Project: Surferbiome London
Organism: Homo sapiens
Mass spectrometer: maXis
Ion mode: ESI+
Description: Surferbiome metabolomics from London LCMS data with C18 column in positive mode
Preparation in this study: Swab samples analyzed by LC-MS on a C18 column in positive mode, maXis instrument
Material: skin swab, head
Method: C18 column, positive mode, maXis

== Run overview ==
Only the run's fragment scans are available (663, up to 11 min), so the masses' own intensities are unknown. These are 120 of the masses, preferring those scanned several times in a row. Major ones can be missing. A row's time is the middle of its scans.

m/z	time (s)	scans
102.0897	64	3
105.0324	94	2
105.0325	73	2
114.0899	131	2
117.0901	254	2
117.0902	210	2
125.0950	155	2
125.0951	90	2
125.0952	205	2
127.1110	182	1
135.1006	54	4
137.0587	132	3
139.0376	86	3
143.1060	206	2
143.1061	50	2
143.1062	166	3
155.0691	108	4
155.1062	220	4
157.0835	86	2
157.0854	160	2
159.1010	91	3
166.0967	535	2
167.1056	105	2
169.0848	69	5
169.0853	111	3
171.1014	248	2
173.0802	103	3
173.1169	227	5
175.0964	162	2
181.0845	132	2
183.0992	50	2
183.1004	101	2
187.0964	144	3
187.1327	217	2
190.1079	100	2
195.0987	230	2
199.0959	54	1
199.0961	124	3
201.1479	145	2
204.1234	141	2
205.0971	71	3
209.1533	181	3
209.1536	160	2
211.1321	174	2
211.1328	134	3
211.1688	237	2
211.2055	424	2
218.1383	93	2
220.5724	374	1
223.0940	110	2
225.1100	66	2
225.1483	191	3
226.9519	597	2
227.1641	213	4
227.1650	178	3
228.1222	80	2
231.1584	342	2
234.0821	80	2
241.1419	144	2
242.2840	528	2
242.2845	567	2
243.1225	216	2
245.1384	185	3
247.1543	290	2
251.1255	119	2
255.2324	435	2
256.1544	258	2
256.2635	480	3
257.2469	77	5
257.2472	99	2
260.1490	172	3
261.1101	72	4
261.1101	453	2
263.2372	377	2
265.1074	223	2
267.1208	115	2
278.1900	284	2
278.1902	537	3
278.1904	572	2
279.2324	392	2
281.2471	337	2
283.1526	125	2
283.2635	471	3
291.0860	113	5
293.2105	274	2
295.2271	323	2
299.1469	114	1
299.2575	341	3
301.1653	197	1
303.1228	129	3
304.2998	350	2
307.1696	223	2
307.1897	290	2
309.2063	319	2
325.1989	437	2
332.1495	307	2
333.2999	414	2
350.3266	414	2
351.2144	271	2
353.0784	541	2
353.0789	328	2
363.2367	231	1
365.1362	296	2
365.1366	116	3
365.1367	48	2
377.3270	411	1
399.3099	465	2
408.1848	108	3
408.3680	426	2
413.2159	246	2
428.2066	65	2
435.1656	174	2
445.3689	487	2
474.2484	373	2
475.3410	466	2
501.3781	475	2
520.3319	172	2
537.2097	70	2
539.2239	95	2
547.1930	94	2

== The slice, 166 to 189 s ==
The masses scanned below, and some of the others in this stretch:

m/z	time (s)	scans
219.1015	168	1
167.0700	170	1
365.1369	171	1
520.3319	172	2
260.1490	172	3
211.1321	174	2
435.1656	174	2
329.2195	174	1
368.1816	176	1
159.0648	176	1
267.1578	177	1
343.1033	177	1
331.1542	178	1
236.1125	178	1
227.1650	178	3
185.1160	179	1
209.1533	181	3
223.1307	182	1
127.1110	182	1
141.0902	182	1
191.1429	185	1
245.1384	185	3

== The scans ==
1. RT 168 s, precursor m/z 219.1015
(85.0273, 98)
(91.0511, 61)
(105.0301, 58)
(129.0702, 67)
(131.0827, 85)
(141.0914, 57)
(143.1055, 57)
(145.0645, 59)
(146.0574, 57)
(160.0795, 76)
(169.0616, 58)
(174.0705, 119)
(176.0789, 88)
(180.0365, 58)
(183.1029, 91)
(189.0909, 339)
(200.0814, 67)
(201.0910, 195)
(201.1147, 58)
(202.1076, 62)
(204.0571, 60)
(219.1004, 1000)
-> Ion formula C13H15O3+; adduct and structure open.

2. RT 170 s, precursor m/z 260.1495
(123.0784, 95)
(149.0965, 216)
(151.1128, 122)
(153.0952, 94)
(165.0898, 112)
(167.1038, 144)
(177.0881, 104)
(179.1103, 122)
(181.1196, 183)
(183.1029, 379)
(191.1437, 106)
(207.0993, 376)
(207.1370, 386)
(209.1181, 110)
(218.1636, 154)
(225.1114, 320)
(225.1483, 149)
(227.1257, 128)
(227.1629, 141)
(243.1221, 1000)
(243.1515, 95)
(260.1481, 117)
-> Ion formula C12H22NO5+; adduct and structure open.

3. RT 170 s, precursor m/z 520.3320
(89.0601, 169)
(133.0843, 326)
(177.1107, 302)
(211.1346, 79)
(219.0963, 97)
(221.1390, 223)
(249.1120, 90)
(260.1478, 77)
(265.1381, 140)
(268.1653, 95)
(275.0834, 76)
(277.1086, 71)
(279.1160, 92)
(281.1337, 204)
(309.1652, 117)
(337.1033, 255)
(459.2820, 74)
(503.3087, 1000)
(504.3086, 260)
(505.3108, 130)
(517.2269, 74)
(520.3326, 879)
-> Ion formula C22H50NO12+; adduct and structure open. This scan alone may not settle the call.

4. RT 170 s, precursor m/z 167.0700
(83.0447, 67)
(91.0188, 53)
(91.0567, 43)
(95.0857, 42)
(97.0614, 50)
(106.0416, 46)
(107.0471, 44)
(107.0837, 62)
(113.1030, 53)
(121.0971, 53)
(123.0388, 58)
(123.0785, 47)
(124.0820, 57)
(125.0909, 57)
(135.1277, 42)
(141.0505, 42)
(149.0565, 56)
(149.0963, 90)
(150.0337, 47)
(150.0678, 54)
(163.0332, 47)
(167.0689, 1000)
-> Ion formula probably C9H11O3+.

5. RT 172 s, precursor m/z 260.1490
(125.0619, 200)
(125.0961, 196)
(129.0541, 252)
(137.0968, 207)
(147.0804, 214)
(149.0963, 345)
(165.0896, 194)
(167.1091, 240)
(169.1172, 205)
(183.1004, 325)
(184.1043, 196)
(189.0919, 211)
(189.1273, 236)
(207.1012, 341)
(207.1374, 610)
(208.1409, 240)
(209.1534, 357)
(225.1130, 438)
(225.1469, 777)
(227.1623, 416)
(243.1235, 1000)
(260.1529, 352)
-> Ion formula probably C12H22NO5+. Some main peaks are unassigned, so the spectrum may be mixed.

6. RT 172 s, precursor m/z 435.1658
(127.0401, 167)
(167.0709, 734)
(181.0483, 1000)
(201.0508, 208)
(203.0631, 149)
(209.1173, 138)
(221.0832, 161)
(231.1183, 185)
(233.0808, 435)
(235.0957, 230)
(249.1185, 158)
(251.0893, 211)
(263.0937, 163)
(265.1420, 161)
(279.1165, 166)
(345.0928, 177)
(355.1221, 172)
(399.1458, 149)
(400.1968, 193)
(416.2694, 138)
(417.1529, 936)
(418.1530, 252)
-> Ion formula probably C22H27O9+. This scan alone may not settle the call.

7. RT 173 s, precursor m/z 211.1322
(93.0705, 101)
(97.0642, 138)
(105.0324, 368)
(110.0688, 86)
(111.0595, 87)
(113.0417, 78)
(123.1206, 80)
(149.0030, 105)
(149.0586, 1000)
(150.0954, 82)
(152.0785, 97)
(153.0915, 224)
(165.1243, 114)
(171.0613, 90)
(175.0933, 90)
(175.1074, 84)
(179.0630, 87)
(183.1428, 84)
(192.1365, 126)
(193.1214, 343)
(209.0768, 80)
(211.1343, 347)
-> Ion formula probably C12H19O3+. (p = 0.81).
Annotated peaks: 211.1343 C12H19O3+ precursor | 193.1214 C12H17O2+ loss of H2O | 149.0586 C9H9O2+ | 105.0324 C7H5O+ | 97.0642 C6H9O+ loss of C6H10O2 | 93.0705 C7H9+ loss of C5H10O3

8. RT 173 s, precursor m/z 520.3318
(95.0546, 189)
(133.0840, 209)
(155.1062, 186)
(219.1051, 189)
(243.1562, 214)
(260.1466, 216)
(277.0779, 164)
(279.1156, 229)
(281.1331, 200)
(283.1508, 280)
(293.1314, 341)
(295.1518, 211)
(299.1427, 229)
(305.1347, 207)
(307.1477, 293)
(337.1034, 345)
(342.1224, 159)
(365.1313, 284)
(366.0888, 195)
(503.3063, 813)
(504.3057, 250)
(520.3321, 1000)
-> Ion formula C22H50NO12+; adduct and structure open. This scan alone may not settle the call.

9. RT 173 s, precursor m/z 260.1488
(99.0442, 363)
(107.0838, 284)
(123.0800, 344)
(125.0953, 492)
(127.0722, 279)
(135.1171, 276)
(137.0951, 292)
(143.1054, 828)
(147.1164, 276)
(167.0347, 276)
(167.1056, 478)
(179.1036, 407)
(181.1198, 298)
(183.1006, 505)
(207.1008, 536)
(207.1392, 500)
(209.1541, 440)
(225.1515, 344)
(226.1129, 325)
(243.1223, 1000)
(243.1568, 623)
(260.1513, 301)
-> Ion formula probably C12H22NO5+. Some main peaks are unassigned, so the spectrum may be mixed.

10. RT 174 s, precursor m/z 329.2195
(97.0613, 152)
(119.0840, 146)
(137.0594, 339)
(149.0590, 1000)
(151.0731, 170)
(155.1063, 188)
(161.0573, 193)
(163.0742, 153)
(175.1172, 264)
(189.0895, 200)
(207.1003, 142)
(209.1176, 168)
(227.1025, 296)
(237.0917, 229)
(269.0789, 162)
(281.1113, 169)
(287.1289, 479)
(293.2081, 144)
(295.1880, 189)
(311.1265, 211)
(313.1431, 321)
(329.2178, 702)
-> Ion C15H29N4O4+, likely [M+H]+ of C15H28N4O4; structure open. (p = 0.81). Class: Carboxylic acids and derivatives. This scan alone may not settle the call.
Annotated peaks: 329.2178 C15H29N4O4+ precursor | 295.1880 C15H25N3O3+• | 227.1025 C10H15N2O4+ loss of C5H14N2 | 209.1176 C12H17O3+ loss of C3H12N4O | 207.1003 C12H15O3+ | 189.0895 C12H13O2+ | 175.1172 C6H15N4O2+ loss of C9H14O2 | 163.0742 C10H11O2+ | 161.0573 C8H7N3O+• | 155.1063 C9H15O2+ loss of C6H14N4O2 | 151.0731 C7H9N3O+• | 149.0590 C9H9O2+ | 137.0594 C8H9O2+ loss of C7H20N4O2

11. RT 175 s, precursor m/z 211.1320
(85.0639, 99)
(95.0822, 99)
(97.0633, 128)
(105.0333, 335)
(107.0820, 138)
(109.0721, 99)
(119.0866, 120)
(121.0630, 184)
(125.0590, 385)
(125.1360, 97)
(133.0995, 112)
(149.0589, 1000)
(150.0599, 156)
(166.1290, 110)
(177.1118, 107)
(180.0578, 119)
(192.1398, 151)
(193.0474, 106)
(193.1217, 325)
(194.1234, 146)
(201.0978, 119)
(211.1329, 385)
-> Ion formula C12H19O3+; adduct and structure open. This scan alone may not settle the call. (p = 0.95).
Annotated peaks: 211.1329 C12H19O3+ precursor | 193.1217 C12H17O2+ loss of H2O | 149.0589 C9H9O2+ | 125.0590 C7H9O2+ loss of C5H10O | 105.0333 C7H5O+ | 85.0639 C5H9O+ loss of C7H10O2

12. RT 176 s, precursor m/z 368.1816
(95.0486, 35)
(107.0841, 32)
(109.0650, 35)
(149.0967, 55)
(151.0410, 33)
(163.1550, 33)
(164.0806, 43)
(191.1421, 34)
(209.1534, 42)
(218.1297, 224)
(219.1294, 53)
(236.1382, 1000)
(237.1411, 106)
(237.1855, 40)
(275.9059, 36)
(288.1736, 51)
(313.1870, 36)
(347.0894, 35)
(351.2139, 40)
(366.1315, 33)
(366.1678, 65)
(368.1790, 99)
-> Ion formula probably C17H26N3O6+. (p = 0.57).
Annotated peaks: 368.1790 C17H26N3O6+ precursor | 236.1382 C12H18N3O2+ loss of C5H8O4 | 218.1297 C14H18O2+• | 209.1534 C13H21O2+ loss of C4H5N3O4 | 164.0806 C8H10N3O+
Ranked candidates for C17H25N3O6 [M+H]+: 0.29 CCCC(=O)CC(C)=Cc1cn(C2OC(CO)C(O)C2O)c(=O)nc1N | 0.71 none of these

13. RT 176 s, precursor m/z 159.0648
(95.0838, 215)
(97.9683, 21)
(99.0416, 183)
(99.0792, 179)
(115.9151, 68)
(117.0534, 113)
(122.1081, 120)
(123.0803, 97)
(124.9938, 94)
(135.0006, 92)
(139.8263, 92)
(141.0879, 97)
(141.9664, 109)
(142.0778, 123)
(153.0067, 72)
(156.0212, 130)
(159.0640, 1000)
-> Ion formula probably C7H11O4+. Possibly formed in the source.

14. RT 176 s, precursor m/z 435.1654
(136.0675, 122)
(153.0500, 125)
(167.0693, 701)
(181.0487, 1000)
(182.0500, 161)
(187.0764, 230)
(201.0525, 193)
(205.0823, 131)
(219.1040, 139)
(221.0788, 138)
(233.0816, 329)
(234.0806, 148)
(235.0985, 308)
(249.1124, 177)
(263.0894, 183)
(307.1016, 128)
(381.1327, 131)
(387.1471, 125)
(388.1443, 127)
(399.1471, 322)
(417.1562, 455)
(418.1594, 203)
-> Ion C22H27O9+, likely [M+H]+ of C22H26O9; structure open. (p = 0.77).
Annotated peaks: 381.1327 C22H21O6+ loss of 3 H2O | 307.1016 C12H19O9+ loss of C10H8 | 263.0894 C14H15O5+ loss of C8H12O4 | 249.1124 C14H17O4+ loss of C8H10O5 | 221.0788 C12H13O4+ | 201.0525 C12H9O3+ | 181.0487 C9H9O4+ | 167.0693 C9H11O3+
Ranked candidates for C22H26O9 [M+H]+: 0.38 Ciwujiatone, COc1cc(C(=O)C2COC(c3cc(OC)c(O)c(OC)c3)C2CO)cc(OC)c1O | 0.62 none of these

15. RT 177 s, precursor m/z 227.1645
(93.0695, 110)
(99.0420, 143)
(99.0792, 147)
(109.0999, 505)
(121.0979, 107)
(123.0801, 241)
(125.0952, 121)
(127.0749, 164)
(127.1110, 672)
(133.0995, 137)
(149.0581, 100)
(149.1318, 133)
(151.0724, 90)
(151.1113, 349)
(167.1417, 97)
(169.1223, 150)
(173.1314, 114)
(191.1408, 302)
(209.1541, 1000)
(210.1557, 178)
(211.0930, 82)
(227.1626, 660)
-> Ion C13H23O3+, likely [M+H]+ of C13H22O3; structure open. (p = 0.89).
Annotated peaks: 227.1626 C13H23O3+ precursor | 173.1314 C13H17+ loss of 3 H2O | 169.1223 C10H17O2+ loss of C3H6O | 167.1417 C11H19O+ loss of C2H4O2 | 151.1113 C10H15O+ loss of C3H8O2 | 149.1318 C11H17+ loss of C2H6O3 | 127.1110 C8H15O+ loss of C5H8O2 | 127.0749 C7H11O2+ loss of C6H12O | 125.0952 C8H13O+ loss of C5H10O2 | 123.0801 C8H11O+ loss of C5H12O2 | 109.0999 C8H13+ loss of C5H10O3 | 99.0792 C6H11O+ loss of C7H12O2 | 93.0695 C7H9+ loss of C6H14O3
Ranked candidates for C13H22O3 [M+H]+: 0.19 6,6-dimethyl-2,5,10-undecanetrione, CC(=O)CCCC(C)(C)C(=O)CCC(C)=O | 0.81 none of these

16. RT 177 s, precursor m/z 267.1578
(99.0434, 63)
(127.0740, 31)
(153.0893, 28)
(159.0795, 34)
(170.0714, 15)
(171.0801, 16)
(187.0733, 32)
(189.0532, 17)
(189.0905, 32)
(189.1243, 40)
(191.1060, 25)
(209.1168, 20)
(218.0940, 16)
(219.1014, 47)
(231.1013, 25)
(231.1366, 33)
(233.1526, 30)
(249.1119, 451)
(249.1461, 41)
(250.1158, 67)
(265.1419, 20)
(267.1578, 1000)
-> Ion formula probably C15H23O4+. This scan alone may not settle the call.

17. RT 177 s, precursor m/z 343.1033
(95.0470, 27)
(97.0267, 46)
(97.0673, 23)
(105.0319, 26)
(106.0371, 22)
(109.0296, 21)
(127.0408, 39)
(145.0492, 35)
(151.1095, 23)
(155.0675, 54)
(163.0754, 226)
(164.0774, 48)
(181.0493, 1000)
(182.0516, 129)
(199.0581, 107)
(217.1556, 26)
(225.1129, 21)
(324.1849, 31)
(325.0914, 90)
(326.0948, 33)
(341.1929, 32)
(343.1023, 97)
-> Ion formula probably C15H19O9+. This scan alone may not settle the call. (p = 0.78).
Annotated peaks: 343.1023 C15H19O9+ precursor | 325.0914 C15H17O8+ loss of H2O | 199.0581 C9H11O5+ loss of C6H8O4 | 181.0493 C9H9O4+ loss of C6H10O5 | 163.0754 C10H11O2+ loss of C5H8O7

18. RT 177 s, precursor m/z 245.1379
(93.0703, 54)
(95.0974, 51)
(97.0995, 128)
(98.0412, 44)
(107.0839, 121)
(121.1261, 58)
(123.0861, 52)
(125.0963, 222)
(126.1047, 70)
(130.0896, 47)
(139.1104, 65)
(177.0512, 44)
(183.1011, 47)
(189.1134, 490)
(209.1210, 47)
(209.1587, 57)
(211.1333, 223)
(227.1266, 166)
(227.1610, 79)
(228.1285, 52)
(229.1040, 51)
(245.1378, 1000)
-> Ion formula probably C12H21O5+.

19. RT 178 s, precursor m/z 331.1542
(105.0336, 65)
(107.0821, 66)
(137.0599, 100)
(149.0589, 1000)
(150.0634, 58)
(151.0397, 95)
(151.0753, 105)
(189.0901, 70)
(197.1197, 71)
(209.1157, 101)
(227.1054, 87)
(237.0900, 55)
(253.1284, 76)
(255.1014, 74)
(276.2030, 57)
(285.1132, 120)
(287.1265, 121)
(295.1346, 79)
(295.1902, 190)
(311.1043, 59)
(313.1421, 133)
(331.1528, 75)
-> Ion C19H23O5+, likely [M+H]+ of C19H22O5; structure open. (p = 0.79).
Annotated peaks: 331.1528 C19H23O5+ precursor | 313.1421 C19H21O4+ loss of H2O | 287.1265 C17H19O4+ loss of C2H4O | 255.1014 C16H15O3+ loss of C3H8O2 | 237.0900 C16H13O2+ | 227.1054 C15H15O2+ loss of C4H8O3 | 209.1157 C12H17O3+ loss of C7H6O2 | 189.0901 C12H13O2+ loss of C7H10O3 | 151.0753 C9H11O2+ loss of C10H12O3 | 149.0589 C9H9O2+ loss of C10H14O3 | 137.0599 C8H9O2+ loss of C11H14O3 | 105.0336 C7H5O+

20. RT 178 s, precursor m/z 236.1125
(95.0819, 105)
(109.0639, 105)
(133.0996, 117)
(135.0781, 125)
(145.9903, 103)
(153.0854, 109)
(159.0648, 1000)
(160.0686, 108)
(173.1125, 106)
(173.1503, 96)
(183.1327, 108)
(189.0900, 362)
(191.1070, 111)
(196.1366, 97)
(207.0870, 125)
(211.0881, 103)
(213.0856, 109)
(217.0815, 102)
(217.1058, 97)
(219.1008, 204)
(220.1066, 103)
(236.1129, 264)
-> Ion formula probably C9H18NO6+. This scan alone may not settle the call.

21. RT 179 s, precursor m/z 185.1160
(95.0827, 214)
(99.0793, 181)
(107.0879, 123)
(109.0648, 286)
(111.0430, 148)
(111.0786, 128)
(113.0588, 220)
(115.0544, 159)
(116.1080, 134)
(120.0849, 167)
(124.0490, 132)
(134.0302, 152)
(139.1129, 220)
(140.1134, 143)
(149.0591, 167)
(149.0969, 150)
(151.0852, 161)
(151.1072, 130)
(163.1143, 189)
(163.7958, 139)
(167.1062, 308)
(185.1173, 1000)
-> By mass alone: 109.0648 C7H9O+.

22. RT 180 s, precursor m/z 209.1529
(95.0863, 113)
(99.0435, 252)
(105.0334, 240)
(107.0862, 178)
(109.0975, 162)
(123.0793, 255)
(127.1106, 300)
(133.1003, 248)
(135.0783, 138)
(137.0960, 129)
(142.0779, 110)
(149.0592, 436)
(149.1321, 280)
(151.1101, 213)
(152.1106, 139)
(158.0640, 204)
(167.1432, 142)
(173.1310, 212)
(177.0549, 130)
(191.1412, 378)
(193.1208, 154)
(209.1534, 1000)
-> Comes out with scan 15, and together they fit one molecule, C13H22O3, as [M+H]+ there and [M+H-H2O]+ here. So this ion is probably C13H21O2+.

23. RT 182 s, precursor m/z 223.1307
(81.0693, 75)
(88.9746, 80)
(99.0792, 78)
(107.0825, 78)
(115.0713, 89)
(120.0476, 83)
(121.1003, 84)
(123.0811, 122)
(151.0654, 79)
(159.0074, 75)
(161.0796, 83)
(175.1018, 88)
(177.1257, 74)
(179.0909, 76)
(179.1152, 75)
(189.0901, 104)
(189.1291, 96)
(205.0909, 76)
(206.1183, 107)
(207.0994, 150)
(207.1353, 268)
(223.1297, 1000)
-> Ion formula probably C11H20NaO3+.

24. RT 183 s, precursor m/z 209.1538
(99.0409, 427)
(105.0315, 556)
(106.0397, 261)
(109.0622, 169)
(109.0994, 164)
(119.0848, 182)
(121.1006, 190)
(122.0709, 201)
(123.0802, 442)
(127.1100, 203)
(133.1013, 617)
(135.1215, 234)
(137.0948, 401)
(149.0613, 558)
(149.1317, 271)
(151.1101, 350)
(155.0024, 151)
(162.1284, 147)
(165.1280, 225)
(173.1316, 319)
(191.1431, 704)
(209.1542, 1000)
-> Elutes with scan 15, and the two masses fit one molecule, C13H22O3, as [M+H]+ there and [M+H-H2O]+ here. So this ion is probably C13H21O2+.

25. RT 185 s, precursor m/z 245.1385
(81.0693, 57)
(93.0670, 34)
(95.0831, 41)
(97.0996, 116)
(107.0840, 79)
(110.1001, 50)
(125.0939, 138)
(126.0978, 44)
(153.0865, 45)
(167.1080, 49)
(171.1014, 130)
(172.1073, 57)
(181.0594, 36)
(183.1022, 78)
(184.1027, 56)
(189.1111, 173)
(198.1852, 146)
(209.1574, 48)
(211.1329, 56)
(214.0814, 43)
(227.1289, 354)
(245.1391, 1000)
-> Ion formula C12H21O5+; adduct and structure open.

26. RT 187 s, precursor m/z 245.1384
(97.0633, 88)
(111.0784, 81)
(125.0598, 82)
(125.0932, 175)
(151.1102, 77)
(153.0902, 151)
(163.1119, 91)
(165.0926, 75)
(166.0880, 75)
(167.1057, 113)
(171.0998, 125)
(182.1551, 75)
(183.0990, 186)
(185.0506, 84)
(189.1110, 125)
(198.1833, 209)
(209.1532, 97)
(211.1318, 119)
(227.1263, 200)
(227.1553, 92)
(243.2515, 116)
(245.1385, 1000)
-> Ion formula C12H21O5+; adduct and structure open. This scan alone may not settle the call.

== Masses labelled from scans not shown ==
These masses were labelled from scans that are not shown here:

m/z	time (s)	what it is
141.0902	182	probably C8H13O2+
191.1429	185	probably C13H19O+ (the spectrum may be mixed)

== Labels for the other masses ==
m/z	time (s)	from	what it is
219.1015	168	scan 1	probably C13H15O3+
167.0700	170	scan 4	tentatively C9H11O3+
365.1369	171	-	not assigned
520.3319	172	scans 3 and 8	probably C22H50NO12+
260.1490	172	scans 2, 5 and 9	probably C12H22NO5+
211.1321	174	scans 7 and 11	tentatively C12H19O3+
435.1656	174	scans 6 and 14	probably C22H26O9 [M+H]+
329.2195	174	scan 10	probably C15H28N4O4 [M+H]+
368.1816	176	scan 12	tentatively C17H26N3O6+
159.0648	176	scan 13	tentatively C7H11O4+
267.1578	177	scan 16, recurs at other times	tentatively C15H23O4+ (perhaps background, or a peak's tail)
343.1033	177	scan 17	tentatively C15H19O9+
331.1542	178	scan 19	probably C19H22O5 [M+H]+
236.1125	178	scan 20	tentatively C9H18NO6+
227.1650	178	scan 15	probably C13H22O3 [M+H]+
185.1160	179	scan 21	not assigned
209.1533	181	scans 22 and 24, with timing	probably [M+H-H2O]+ of the molecule that gives 227.1650 (C13H22O3)
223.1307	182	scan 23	tentatively C11H20NaO3+
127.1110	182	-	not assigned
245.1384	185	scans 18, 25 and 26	tentatively C12H21O5+

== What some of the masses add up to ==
- At 178 s, 2 masses probably come from one molecule, C13H22O3: 227.1650 [M+H]+ and 209.1533 [M+H-H2O]+.